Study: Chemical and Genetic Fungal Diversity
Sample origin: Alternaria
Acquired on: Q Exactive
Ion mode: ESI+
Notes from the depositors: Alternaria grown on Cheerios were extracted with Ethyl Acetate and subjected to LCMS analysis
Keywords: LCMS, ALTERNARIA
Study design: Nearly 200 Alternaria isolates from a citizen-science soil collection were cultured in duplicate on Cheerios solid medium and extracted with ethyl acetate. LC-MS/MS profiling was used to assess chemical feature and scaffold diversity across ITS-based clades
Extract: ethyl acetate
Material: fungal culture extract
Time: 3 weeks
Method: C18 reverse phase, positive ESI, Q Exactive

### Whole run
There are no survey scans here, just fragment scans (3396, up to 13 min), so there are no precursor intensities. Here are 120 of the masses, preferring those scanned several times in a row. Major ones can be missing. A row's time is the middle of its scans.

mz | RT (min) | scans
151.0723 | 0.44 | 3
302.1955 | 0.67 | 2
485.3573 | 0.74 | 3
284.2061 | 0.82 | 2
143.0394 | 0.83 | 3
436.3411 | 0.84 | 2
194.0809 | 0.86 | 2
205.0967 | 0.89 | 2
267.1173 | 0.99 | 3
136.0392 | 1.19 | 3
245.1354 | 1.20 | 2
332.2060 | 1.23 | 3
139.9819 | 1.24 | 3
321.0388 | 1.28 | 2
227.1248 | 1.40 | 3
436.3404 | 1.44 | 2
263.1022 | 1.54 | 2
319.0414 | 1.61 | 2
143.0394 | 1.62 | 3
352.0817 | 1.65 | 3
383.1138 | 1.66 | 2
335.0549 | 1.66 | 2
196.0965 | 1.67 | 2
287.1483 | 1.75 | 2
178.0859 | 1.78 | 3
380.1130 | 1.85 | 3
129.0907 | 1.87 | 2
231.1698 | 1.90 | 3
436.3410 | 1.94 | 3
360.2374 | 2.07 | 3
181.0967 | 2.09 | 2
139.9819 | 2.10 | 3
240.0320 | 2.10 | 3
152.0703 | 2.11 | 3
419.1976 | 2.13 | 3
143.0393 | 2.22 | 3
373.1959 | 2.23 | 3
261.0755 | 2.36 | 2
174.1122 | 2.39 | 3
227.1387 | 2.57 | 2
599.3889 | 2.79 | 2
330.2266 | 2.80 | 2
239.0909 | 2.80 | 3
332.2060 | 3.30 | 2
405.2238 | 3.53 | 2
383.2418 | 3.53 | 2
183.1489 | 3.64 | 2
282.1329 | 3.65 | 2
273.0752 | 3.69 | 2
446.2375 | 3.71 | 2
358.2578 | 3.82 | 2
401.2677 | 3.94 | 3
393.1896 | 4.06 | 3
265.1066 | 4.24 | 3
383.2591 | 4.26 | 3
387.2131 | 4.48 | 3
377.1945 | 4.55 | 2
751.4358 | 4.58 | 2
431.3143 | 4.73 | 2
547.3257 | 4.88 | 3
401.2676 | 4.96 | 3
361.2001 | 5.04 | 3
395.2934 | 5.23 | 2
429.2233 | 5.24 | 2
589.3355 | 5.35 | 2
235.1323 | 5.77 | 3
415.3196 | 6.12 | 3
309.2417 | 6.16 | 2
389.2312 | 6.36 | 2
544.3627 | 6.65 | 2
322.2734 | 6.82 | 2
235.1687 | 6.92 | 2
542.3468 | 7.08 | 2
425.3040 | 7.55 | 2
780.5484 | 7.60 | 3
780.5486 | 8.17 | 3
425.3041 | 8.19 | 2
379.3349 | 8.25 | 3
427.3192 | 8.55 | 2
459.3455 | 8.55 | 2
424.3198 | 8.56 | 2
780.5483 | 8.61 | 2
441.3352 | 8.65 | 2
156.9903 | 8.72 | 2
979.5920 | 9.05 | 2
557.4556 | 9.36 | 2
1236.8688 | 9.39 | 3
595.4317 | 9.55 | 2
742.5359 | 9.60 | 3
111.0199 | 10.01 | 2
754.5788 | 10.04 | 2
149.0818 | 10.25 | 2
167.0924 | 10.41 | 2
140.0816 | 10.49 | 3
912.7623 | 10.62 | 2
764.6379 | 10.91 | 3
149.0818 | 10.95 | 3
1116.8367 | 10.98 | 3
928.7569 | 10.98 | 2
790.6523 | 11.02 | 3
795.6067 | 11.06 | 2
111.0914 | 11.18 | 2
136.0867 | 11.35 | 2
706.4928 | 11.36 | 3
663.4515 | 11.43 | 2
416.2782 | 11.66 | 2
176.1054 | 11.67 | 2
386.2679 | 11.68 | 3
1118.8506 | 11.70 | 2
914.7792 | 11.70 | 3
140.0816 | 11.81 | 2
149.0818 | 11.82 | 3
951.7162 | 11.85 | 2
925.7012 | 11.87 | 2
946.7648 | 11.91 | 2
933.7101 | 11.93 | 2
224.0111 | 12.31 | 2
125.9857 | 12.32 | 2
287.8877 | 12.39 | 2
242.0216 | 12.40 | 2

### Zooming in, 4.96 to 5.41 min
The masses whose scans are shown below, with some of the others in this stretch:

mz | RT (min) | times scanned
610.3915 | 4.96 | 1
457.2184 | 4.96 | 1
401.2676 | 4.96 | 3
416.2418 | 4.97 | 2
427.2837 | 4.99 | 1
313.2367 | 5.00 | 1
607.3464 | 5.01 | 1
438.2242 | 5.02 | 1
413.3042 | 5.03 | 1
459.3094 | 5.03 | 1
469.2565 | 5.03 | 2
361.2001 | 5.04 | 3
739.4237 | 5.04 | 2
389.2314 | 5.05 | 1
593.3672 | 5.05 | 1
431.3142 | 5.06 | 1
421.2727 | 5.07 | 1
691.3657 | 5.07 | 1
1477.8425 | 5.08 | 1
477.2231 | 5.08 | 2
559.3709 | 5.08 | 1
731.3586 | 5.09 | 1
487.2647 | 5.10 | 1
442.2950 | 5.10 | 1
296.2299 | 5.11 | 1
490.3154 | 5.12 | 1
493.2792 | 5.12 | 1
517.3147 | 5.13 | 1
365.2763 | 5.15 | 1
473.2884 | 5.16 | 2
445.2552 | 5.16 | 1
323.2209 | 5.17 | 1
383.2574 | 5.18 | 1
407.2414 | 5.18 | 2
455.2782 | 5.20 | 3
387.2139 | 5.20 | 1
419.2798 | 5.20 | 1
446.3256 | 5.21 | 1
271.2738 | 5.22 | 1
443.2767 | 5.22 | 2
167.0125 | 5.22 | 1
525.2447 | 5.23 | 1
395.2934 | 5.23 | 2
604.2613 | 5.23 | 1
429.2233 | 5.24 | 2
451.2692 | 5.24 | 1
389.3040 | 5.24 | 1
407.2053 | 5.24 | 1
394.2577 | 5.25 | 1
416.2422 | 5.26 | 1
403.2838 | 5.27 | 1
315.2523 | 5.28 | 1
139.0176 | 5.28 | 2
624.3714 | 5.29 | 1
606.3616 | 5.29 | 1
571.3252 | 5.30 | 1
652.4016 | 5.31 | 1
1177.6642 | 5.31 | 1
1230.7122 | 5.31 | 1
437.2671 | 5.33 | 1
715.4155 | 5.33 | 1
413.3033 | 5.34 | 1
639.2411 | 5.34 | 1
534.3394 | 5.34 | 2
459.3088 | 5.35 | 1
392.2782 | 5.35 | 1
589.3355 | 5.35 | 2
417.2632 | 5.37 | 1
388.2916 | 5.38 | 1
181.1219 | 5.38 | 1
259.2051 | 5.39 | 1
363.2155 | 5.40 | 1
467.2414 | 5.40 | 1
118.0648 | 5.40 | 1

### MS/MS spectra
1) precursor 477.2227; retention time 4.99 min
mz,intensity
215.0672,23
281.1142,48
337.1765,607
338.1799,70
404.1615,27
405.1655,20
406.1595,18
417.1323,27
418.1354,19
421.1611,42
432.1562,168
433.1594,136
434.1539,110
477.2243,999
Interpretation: The ion is C27H34NaO6+. This ion alone may not settle the call. Confidence 0.97.
Annotated peaks: 477.2243 C27H34NaO6+ (precursor) | 421.1611 C23H26NaO6+ loss of C4H8 | 337.1765 C20H26NaO3+ | 281.1142 C16H18NaO3+

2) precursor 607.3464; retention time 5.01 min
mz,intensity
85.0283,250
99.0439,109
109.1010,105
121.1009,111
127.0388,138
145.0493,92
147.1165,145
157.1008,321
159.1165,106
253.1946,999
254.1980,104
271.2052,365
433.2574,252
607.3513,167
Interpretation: Ion C33H51O10+, likely [M+H]+ of C33H50O10; structure open. Confidence 0.99.
Annotated peaks: 607.3513 C33H51O10+ (precursor) | 433.2574 C25H37O6+ | 271.2052 C19H27O+ | 253.1946 C19H25+ | 159.1165 C12H15+ | 157.1008 C12H13+ | 147.1165 C11H15+ | 145.0493 C6H9O4+ | 127.0388 C6H7O3+ | 109.1010 C8H13+ | 99.0439 C5H7O2+ | 85.0283 C4H5O2+

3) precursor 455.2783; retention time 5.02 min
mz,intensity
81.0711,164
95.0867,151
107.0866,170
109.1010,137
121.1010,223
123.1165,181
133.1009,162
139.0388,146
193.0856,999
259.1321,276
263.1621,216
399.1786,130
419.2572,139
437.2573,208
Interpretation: Ion formula probably C28H39O5+. Confidence 0.83.
Annotated peaks: 419.2572 C28H35O3+ loss of 2 H2O | 259.1321 C16H19O3+ | 193.0856 C11H13O3+ | 139.0388 C7H7O3+ | 123.1165 C9H15+ | 109.1010 C8H13+

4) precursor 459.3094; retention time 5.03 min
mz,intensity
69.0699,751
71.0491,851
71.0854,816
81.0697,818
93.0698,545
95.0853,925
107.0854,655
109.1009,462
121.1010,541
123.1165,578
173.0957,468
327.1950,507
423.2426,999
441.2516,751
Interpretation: The ion is C28H43O5+. Confidence 1.00.
Annotated peaks: 327.1950 C21H27O3+ | 173.0957 C12H13O+ | 123.1165 C9H15+ | 109.1009 C8H13+ | 107.0854 C8H11+ | 95.0853 C7H11+ | 93.0698 C7H9+ | 81.0697 C6H9+ | 71.0854 C5H11+ | 71.0491 C4H7O+ | 69.0699 C5H9+

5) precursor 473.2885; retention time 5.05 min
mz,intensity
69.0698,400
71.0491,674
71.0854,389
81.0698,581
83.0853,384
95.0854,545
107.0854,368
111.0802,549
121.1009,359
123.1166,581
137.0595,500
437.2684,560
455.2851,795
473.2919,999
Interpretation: Neutral losses: 2 H2O to 437.2684. By mass alone: 137.0595 C8H9O2+, 123.1166 C9H15+, 111.0802 C7H11O+, 107.0854 C8H11+, 95.0854 C7H11+, 83.0853 C6H11+, 81.0698 C6H9+, 71.0854 C5H11+, 71.0491 C4H7O+, 69.0698 C5H9+. No formula scored well. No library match.

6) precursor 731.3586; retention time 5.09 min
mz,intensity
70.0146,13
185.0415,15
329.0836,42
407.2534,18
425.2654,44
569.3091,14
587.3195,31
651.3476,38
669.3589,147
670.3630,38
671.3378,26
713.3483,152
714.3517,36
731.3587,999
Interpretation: Ion C37H56NaO13+, likely [M+Na]+ of C37H56O13; structure open. Confidence 0.99.
Annotated peaks: 731.3587 C37H56NaO13+ (precursor) | 713.3483 C37H54NaO12+ loss of H2O | 671.3378 C35H52NaO11+ loss of C2H4O2 | 669.3589 C36H54NaO10+ loss of CH2O3 | 651.3476 C36H52NaO9+ loss of CH4O4 | 425.2654 C25H38NaO4+ | 407.2534 C25H36NaO3+ | 329.0836 C12H18NaO9+ | 185.0415 C6H10NaO5+

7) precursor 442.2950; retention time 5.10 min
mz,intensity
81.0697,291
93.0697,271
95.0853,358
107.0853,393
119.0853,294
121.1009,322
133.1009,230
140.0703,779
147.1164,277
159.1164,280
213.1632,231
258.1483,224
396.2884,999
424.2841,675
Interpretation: The ion is C27H40NO4+. Confidence 0.95.
Annotated peaks: 424.2841 C27H38NO3+ loss of H2O | 396.2884 C26H38NO2+ loss of CH2O2 | 258.1483 C16H20NO2+ | 213.1632 C16H21+ | 159.1164 C12H15+ | 147.1164 C11H15+ | 140.0703 C7H10NO2+ | 119.0853 C9H11+ | 107.0853 C8H11+ | 95.0853 C7H11+ | 93.0697 C7H9+ | 81.0697 C6H9+

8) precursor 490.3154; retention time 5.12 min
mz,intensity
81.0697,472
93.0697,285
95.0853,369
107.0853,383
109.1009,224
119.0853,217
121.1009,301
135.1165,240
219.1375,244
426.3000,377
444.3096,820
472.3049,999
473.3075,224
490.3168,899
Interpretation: The ion is C28H44NO6+. Confidence 1.00.
Annotated peaks: 490.3168 C28H44NO6+ (precursor) | 472.3049 C28H42NO5+ loss of H2O | 444.3096 C27H42NO4+ loss of CH2O2 | 426.3000 C27H40NO3+ loss of CH2O2 + H2O | 219.1375 C14H19O2+ | 135.1165 C10H15+ | 119.0853 C9H11+ | 109.1009 C8H13+ | 107.0853 C8H11+ | 95.0853 C7H11+ | 93.0697 C7H9+ | 81.0697 C6H9+

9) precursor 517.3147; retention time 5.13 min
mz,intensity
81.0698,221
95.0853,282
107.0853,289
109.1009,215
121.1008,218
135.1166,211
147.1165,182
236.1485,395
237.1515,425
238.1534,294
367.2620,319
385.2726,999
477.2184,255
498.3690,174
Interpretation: Ion C30H45O7+, likely [M+H]+ of C30H44O7; structure open. A better scan would help confirm this. Confidence 0.75.
Structure candidates for C30H44O7 [M+H]+, most likely first: 14% Cucurbitacin D, CC(C)(O)C=CC(=O)C(C)(O)C1C(O)CC2(C)C3CC=C4C(CC(O)C(=O)C4(C)C)C3(C)C(=O)CC12C | 5% Saponaceolide O, C=C1CCC(CCC2CCC3(OC2)OC2(O)CCC3(C)OC2(C)C)C(C)(C)C1C(=O)CC1=CCOC1=O | 81% other
Annotated peaks: 385.2726 C25H37O3+ | 367.2620 C25H35O2+ | 147.1165 C11H15+ | 135.1166 C10H15+ | 109.1009 C8H13+ | 107.0853 C8H11+ | 95.0853 C7H11+ | 81.0698 C6H9+

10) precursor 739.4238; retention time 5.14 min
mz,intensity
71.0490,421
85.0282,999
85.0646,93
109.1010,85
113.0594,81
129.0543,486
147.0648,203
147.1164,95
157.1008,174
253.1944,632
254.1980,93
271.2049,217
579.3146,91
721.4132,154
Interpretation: [M+H]+ of C39H62O13; a weak lead is CC1OC(OC2C(OC3CCC4(C)C(=CCC5C4CCC4(C)C5CC5OC6(CCC(CO)CO6)C(C)C54)C3)OC(CO)C(O)C2O)C(O)C(O)C1O or something close to it. Confidence 0.52. Likely class: Steroids and steroid derivatives.
Annotated peaks: 721.4132 C39H61O12+ loss of H2O | 579.3146 C31H47O10+ | 271.2049 C19H27O+ | 253.1944 C19H25+ | 157.1008 C12H13+ | 147.1164 C11H15+ | 147.0648 C6H11O4+ | 129.0543 C6H9O3+ | 113.0594 C6H9O2+ | 109.1010 C8H13+ | 85.0646 C5H9O+ | 85.0282 C4H5O2+ | 71.0490 C4H7O+

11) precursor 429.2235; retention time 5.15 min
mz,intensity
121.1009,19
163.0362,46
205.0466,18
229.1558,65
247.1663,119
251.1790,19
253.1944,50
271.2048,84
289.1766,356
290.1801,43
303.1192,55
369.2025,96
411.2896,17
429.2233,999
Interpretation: Ion C23H34NaO6+, likely [M+Na]+ of C23H34O6; structure open. Confidence 0.87.
Annotated peaks: 429.2233 C23H34NaO6+ (precursor) | 369.2025 C21H30NaO4+ loss of C2H4O2 | 303.1192 C15H20NaO5+ | 289.1766 C16H26NaO3+ | 271.2048 C19H27O+ | 253.1944 C19H25+ | 251.1790 C19H23+ | 247.1663 C14H24NaO2+ | 229.1558 C14H22NaO+ | 205.0466 C9H10NaO4+ | 163.0362 C7H8NaO3+

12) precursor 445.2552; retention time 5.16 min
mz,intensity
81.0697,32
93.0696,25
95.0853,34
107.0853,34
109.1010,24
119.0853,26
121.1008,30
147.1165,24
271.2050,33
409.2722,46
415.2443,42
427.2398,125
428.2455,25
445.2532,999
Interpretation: Ion C24H38NaO6+, likely [M+Na]+ of C24H38O6; structure open. Confidence 0.77.
Annotated peaks: 445.2532 C24H38NaO6+ (precursor) | 415.2443 C23H36NaO5+ loss of CH2O | 271.2050 C19H27O+ | 147.1165 C11H15+ | 119.0853 C9H11+ | 109.1010 C8H13+ | 107.0853 C8H11+ | 95.0853 C7H11+ | 93.0696 C7H9+ | 81.0697 C6H9+

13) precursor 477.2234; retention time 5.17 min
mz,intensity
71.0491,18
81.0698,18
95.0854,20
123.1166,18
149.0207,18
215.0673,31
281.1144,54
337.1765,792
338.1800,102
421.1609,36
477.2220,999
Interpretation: Ion formula probably C27H34NaO6+. This ion alone may not settle the call. Confidence 0.89.
Annotated peaks: 477.2220 C27H34NaO6+ (precursor) | 421.1609 C23H26NaO6+ loss of C4H8 | 337.1765 C20H26NaO3+ | 281.1144 C16H18NaO3+

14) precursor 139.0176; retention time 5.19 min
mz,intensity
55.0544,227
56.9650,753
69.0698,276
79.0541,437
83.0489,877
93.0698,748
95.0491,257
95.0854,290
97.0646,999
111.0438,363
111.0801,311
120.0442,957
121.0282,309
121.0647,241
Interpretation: Probably not a sample metabolite as such: calcium adduct ion, CaC4H7N2O+. A better scan would help confirm this. Confidence 0.77.

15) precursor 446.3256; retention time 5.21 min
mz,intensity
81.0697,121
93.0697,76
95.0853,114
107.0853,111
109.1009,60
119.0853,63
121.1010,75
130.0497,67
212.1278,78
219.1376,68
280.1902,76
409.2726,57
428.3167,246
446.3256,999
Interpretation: The ion is C27H44NO4+. Confidence 0.93.
Annotated peaks: 446.3256 C27H44NO4+ (precursor) | 428.3167 C27H42NO3+ loss of H2O | 280.1902 C16H26NO3+ | 219.1376 C14H19O2+ | 212.1278 C11H18NO3+ | 130.0497 C5H8NO3+ | 119.0853 C9H11+ | 109.1009 C8H13+ | 107.0853 C8H11+ | 95.0853 C7H11+ | 93.0697 C7H9+ | 81.0697 C6H9+

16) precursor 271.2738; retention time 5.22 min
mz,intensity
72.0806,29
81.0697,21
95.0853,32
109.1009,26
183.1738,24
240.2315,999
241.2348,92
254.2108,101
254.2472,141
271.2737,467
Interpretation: [M+H]+ of C16H34N2O; a weak lead is N-[3-(methylamino)propyl]dodecanamide, CCCCCCCCCCCC(=O)NCCCNC or something close to it. Confidence 0.65.
Annotated peaks: 271.2737 C16H35N2O+ (precursor) | 254.2472 C16H32NO+ loss of NH3 | 240.2315 C15H30NO+ loss of CH5N

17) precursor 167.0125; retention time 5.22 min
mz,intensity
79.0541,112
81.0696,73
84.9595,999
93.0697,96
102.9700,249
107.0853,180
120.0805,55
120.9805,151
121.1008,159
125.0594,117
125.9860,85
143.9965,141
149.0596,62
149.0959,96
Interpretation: Probably not a sample metabolite as such: calcium adduct ion, CaC5H7N2O2+. A better scan would help confirm this. Confidence 0.84.

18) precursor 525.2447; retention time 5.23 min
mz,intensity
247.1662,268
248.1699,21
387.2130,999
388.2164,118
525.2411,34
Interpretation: Ion formula probably C28H38NaO8+. Confidence 0.87.
Annotated peaks: 525.2411 C28H38NaO8+ (precursor) | 387.2130 C21H32NaO5+ | 247.1662 C14H24NaO2+

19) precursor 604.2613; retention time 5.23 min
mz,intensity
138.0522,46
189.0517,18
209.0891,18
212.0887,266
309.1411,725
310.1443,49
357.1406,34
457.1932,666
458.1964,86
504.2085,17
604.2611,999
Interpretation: Ion C31H39N3NaO8+, likely [M+Na]+ of C31H39N3O8; structure open. Confidence 0.78.
Annotated peaks: 604.2611 C31H39N3NaO8+ (precursor) | 457.1932 C22H30N2NaO7+ | 357.1406 C17H22N2NaO5+ | 309.1411 C13H22N2NaO5+ | 212.0887 C8H15NNaO4+ | 138.0522 C5H9NNaO2+

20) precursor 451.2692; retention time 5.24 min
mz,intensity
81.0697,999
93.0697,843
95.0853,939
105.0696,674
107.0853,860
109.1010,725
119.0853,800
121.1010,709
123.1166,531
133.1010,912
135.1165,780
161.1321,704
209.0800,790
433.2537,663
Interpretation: Ion C25H39O7+, likely [M+H]+ of C25H38O7; structure open. Confidence 0.72.
Annotated peaks: 209.0800 C11H13O4+ | 161.1321 C12H17+ | 135.1165 C10H15+ | 123.1166 C9H15+ | 119.0853 C9H11+ | 109.1010 C8H13+ | 107.0853 C8H11+ | 105.0696 C8H9+ | 95.0853 C7H11+ | 93.0697 C7H9+ | 81.0697 C6H9+

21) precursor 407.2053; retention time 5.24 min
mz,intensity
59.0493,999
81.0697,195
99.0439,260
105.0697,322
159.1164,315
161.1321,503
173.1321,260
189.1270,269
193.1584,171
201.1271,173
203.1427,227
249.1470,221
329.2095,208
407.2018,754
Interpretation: Formula candidates: C22H31O7+, score 0.83. If right, neutral C22H30O7, [M+H]+. Under C22H31O7+: peaks explained: 329.2095 C21H29O3+, 249.1470 C15H21O3+, 203.1427 C14H19O+, 201.1271 C14H17O+, 193.1584 C13H21O+, 189.1270 C13H17O+, 173.1321 C13H17+, 161.1321 C12H17+, 159.1164 C12H15+, 105.0697 C8H9+, 99.0439 C5H7O2+, 81.0697 C6H9+, 59.0493 C3H7O+. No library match.

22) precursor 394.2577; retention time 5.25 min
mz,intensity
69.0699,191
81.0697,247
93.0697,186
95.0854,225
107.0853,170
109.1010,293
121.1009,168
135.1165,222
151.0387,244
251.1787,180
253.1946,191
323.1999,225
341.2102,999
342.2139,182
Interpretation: Ion C22H36NO5+, likely [M+NH4]+ of C22H32O5; structure open. Confidence 0.97.
Annotated peaks: 341.2102 C22H29O3+ loss of 2 H2O + NH3 | 323.1999 C22H27O2+ | 253.1946 C19H25+ | 251.1787 C19H23+ | 151.0387 C8H7O3+ | 135.1165 C10H15+ | 109.1010 C8H13+ | 107.0853 C8H11+ | 95.0854 C7H11+ | 93.0697 C7H9+ | 81.0697 C6H9+ | 69.0699 C5H9+

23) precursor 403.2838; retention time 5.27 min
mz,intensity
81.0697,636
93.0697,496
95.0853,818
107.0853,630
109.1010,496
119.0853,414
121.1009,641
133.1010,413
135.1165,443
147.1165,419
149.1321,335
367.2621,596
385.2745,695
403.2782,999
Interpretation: Neutral losses: H2O to 385.2745, 2 H2O to 367.2621. By mass alone: 149.1321 C11H17+, 147.1165 C11H15+, 135.1165 C10H15+, 119.0853 C9H11+, 109.1010 C8H13+, 107.0853 C8H11+, 95.0853 C7H11+, 93.0697 C7H9+, 81.0697 C6H9+. No formula scored well. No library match.

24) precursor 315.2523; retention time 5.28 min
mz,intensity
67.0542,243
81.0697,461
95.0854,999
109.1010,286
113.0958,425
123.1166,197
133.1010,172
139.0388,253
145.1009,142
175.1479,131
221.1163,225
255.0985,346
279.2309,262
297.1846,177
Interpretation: Ion C18H35O4+, likely [M+H]+ of C18H34O4; structure open. Confidence 0.83.
Annotated peaks: 279.2309 C18H31O2+ loss of 2 H2O | 145.1009 C11H13+ | 123.1166 C9H15+ | 113.0958 C7H13O+ | 109.1010 C8H13+ | 95.0854 C7H11+ | 81.0697 C6H9+ | 67.0542 C5H7+

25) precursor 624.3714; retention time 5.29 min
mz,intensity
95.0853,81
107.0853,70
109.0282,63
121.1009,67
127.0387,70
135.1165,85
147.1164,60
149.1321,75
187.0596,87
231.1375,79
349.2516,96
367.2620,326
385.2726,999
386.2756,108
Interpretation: By mass alone: 149.1321 C11H17+, 147.1164 C11H15+, 135.1165 C10H15+, 127.0387 C6H7O3+, 109.0282 C6H5O2+, 107.0853 C8H11+, 95.0853 C7H11+. No formula scored well. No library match.

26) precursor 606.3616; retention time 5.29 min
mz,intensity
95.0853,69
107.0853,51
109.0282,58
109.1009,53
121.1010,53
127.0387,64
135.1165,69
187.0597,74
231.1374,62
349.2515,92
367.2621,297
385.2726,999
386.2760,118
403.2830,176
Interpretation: Ion formula probably C33H52NO9+. Confidence 0.56.
Annotated peaks: 403.2830 C25H39O4+ | 385.2726 C25H37O3+ | 367.2621 C25H35O2+ | 349.2515 C25H33O+ | 231.1374 C15H19O2+ | 187.0597 C8H11O5+ | 135.1165 C10H15+ | 127.0387 C6H7O3+ | 109.1009 C8H13+ | 109.0282 C6H5O2+ | 107.0853 C8H11+ | 95.0853 C7H11+

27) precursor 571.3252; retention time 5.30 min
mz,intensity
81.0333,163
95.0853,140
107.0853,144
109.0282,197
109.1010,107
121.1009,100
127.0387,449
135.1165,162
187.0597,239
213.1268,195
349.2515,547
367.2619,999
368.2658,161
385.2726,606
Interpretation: Ion formula probably C33H47O8+. Confidence 0.85.
Annotated peaks: 385.2726 C25H37O3+ | 367.2619 C25H35O2+ | 349.2515 C25H33O+ | 213.1268 C15H17O+ | 187.0597 C8H11O5+ | 135.1165 C10H15+ | 127.0387 C6H7O3+ | 109.1010 C8H13+ | 109.0282 C6H5O2+ | 107.0853 C8H11+ | 95.0853 C7H11+ | 81.0333 C5H5O+

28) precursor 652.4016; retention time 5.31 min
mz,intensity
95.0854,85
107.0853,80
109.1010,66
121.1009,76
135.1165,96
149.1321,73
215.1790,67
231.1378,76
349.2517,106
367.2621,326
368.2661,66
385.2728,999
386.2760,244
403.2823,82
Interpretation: By mass alone: 149.1321 C11H17+, 135.1165 C10H15+, 109.1010 C8H13+, 107.0853 C8H11+, 95.0854 C7H11+. No formula scored well. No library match.

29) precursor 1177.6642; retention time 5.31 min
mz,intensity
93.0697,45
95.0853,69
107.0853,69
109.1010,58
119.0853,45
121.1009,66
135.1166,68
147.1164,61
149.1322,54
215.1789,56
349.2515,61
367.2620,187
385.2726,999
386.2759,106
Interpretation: By mass alone: 149.1322 C11H17+, 147.1164 C11H15+, 135.1166 C10H15+, 109.1010 C8H13+, 107.0853 C8H11+, 95.0853 C7H11+. No formula scored well. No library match.

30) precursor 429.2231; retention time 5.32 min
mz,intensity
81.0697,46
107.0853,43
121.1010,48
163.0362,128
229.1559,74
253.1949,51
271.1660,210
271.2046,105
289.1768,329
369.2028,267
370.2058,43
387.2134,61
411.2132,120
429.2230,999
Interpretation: Ion formula probably C23H34NaO6+. Confidence 0.83.
Annotated peaks: 429.2230 C23H34NaO6+ (precursor) | 411.2132 C23H32NaO5+ loss of H2O | 387.2134 C21H32NaO5+ loss of C2H2O | 369.2028 C21H30NaO4+ loss of C2H4O2 | 289.1768 C16H26NaO3+ | 271.2046 C19H27O+ | 271.1660 C16H24NaO2+ | 253.1949 C19H25+ | 229.1559 C14H22NaO+ | 163.0362 C7H8NaO3+ | 107.0853 C8H11+ | 81.0697 C6H9+

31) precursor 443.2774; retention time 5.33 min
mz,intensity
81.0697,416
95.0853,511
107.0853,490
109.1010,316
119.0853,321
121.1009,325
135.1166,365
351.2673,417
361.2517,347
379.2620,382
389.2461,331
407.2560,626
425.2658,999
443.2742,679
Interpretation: Neutral losses: 2 H2O to 407.2560, 3 H2O to 389.2461, CH2O2 + H2O to 379.2620. By mass alone: 135.1166 C10H15+, 119.0853 C9H11+, 109.1010 C8H13+, 107.0853 C8H11+, 95.0853 C7H11+, 81.0697 C6H9+. No formula scored well. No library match.

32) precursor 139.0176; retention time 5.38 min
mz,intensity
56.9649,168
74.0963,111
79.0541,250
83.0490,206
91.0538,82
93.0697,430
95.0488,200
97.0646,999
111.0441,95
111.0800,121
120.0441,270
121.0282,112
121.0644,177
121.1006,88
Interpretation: Probably not a sample metabolite as such: calcium adduct ion, CaC4H7N2O+. A better scan would help confirm this. Confidence 0.77.

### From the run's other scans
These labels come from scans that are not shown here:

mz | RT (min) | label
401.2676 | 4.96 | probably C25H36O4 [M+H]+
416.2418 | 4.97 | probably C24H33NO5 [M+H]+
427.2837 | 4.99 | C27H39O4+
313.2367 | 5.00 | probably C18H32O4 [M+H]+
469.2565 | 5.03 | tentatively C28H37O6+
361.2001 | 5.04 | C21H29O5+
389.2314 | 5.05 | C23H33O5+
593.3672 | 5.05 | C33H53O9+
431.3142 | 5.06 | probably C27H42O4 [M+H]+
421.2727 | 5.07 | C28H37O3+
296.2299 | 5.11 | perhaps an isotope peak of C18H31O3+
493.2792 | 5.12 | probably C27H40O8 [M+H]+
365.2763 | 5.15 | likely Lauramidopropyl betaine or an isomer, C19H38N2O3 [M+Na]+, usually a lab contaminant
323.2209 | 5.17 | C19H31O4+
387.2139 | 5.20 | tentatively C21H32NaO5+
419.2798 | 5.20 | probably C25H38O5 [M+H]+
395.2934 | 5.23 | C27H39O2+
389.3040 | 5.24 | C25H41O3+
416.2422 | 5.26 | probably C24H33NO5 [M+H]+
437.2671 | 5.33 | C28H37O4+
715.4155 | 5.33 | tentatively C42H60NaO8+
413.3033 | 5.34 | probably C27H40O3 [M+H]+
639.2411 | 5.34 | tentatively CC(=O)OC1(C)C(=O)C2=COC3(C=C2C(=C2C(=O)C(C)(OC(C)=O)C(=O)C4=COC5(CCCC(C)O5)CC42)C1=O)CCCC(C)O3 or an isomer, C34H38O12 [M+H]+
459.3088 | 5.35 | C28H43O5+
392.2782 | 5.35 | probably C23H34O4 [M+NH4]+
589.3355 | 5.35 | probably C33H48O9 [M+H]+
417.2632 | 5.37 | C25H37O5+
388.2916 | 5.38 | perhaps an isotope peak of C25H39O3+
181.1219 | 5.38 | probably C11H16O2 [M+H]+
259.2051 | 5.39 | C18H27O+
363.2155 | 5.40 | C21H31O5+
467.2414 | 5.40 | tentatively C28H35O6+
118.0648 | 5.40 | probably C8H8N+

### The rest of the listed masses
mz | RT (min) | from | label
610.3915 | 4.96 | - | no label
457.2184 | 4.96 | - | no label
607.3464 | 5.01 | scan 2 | probably C33H50O10 [M+H]+
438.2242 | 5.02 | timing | probably [M+Na]+ of the molecule that gives 416.2418 (C24H33NO5)
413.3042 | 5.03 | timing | probably [M+H-H2O]+ of the molecule that gives 431.3142 (C27H42O4)
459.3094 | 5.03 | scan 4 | C28H43O5+
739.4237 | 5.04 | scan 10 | tentatively CC1OC(OC2C(OC3CCC4(C)C(=CCC5C4CCC4(C)C5CC5OC6(CCC(CO)CO6)C(C)C54)C3)OC(CO)C(O)C2O)C(O)C(O)C1O or an isomer, C39H62O13 [M+H]+
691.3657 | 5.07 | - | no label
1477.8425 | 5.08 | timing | probably [2M+H]+ of the molecule that gives 739.4237 (C39H62O13)
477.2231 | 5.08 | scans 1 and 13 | probably C27H34NaO6+
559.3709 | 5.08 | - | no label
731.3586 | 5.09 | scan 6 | probably C37H56O13 [M+Na]+
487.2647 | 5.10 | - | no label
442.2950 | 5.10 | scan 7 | C27H40NO4+
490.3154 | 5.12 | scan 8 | C28H44NO6+
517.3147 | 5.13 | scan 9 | probably C30H44O7 [M+H]+
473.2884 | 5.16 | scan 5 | no label
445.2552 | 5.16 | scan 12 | probably C24H38O6 [M+Na]+
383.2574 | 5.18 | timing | probably [M+H-2H2O]+ of the molecule that gives 419.2798 (C25H38O5)
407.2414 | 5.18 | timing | probably [M+H]+ of the molecule that gives 429.2233 (C23H34O6)
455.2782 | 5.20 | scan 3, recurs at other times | tentatively C28H39O5+ (perhaps background, or a peak's tail)
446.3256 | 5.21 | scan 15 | C27H44NO4+
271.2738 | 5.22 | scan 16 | tentatively N-[3-(methylamino)propyl]dodecanamide or an isomer, C16H34N2O [M+H]+, usually a lab contaminant
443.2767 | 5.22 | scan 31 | no label
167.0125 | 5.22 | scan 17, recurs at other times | probably a calcium adduct ion (perhaps background, or a peak's tail)
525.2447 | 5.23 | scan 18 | tentatively C28H38NaO8+
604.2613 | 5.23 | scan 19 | probably C31H39N3O8 [M+Na]+
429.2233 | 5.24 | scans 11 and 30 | probably C23H34O6 [M+Na]+
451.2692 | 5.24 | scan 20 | probably C25H38O7 [M+H]+
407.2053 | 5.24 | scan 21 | no label
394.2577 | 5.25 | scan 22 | probably C22H32O5 [M+NH4]+
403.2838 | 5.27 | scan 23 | no label
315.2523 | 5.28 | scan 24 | probably C18H34O4 [M+H]+
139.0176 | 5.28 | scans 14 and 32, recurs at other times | probably a calcium adduct ion (perhaps background, or a peak's tail)
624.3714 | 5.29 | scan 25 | no label
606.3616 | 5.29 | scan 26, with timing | probably [M+NH4]+ of the molecule that gives 589.3355 (C33H48O9)
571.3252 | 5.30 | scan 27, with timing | probably [M+H-H2O]+ of the molecule that gives 589.3355 (C33H48O9)
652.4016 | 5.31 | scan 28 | no label
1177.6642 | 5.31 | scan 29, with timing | probably [2M+H]+ of the molecule that gives 589.3355 (C33H48O9)
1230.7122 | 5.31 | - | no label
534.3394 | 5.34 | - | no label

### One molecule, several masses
- At 4.97 min, 2 masses probably come from one molecule, C24H33NO5: 416.2418 [M+H]+ and 438.2242 [M+Na]+.
- At 5.04 min, 2 masses probably come from one molecule, tentatively CC1OC(OC2C(OC3CCC4(C)C(=CCC5C4CCC4(C)C5CC5OC6(CCC(CO)CO6)C(C)C54)C3)OC(CO)C(O)C2O)C(O)C(O)C1O or an isomer (C39H62O13): 739.4237 [M+H]+ and 1477.8425 [2M+H]+.
- At 5.06 min, 2 masses probably come from one molecule, C27H42O4: 431.3142 [M+H]+ and 413.3042 [M+H-H2O]+.
- At 5.20 min, 2 masses probably come from one molecule, C25H38O5: 419.2798 [M+H]+ and 383.2574 [M+H-2H2O]+.
- At 5.24 min, 2 masses probably come from one molecule, C23H34O6: 429.2233 [M+Na]+ and 407.2414 [M+H]+.
- At 5.35 min, 4 masses probably come from one molecule, C33H48O9: 589.3355 [M+H]+, 606.3616 [M+NH4]+, 571.3252 [M+H-H2O]+ and 1177.6642 [2M+H]+.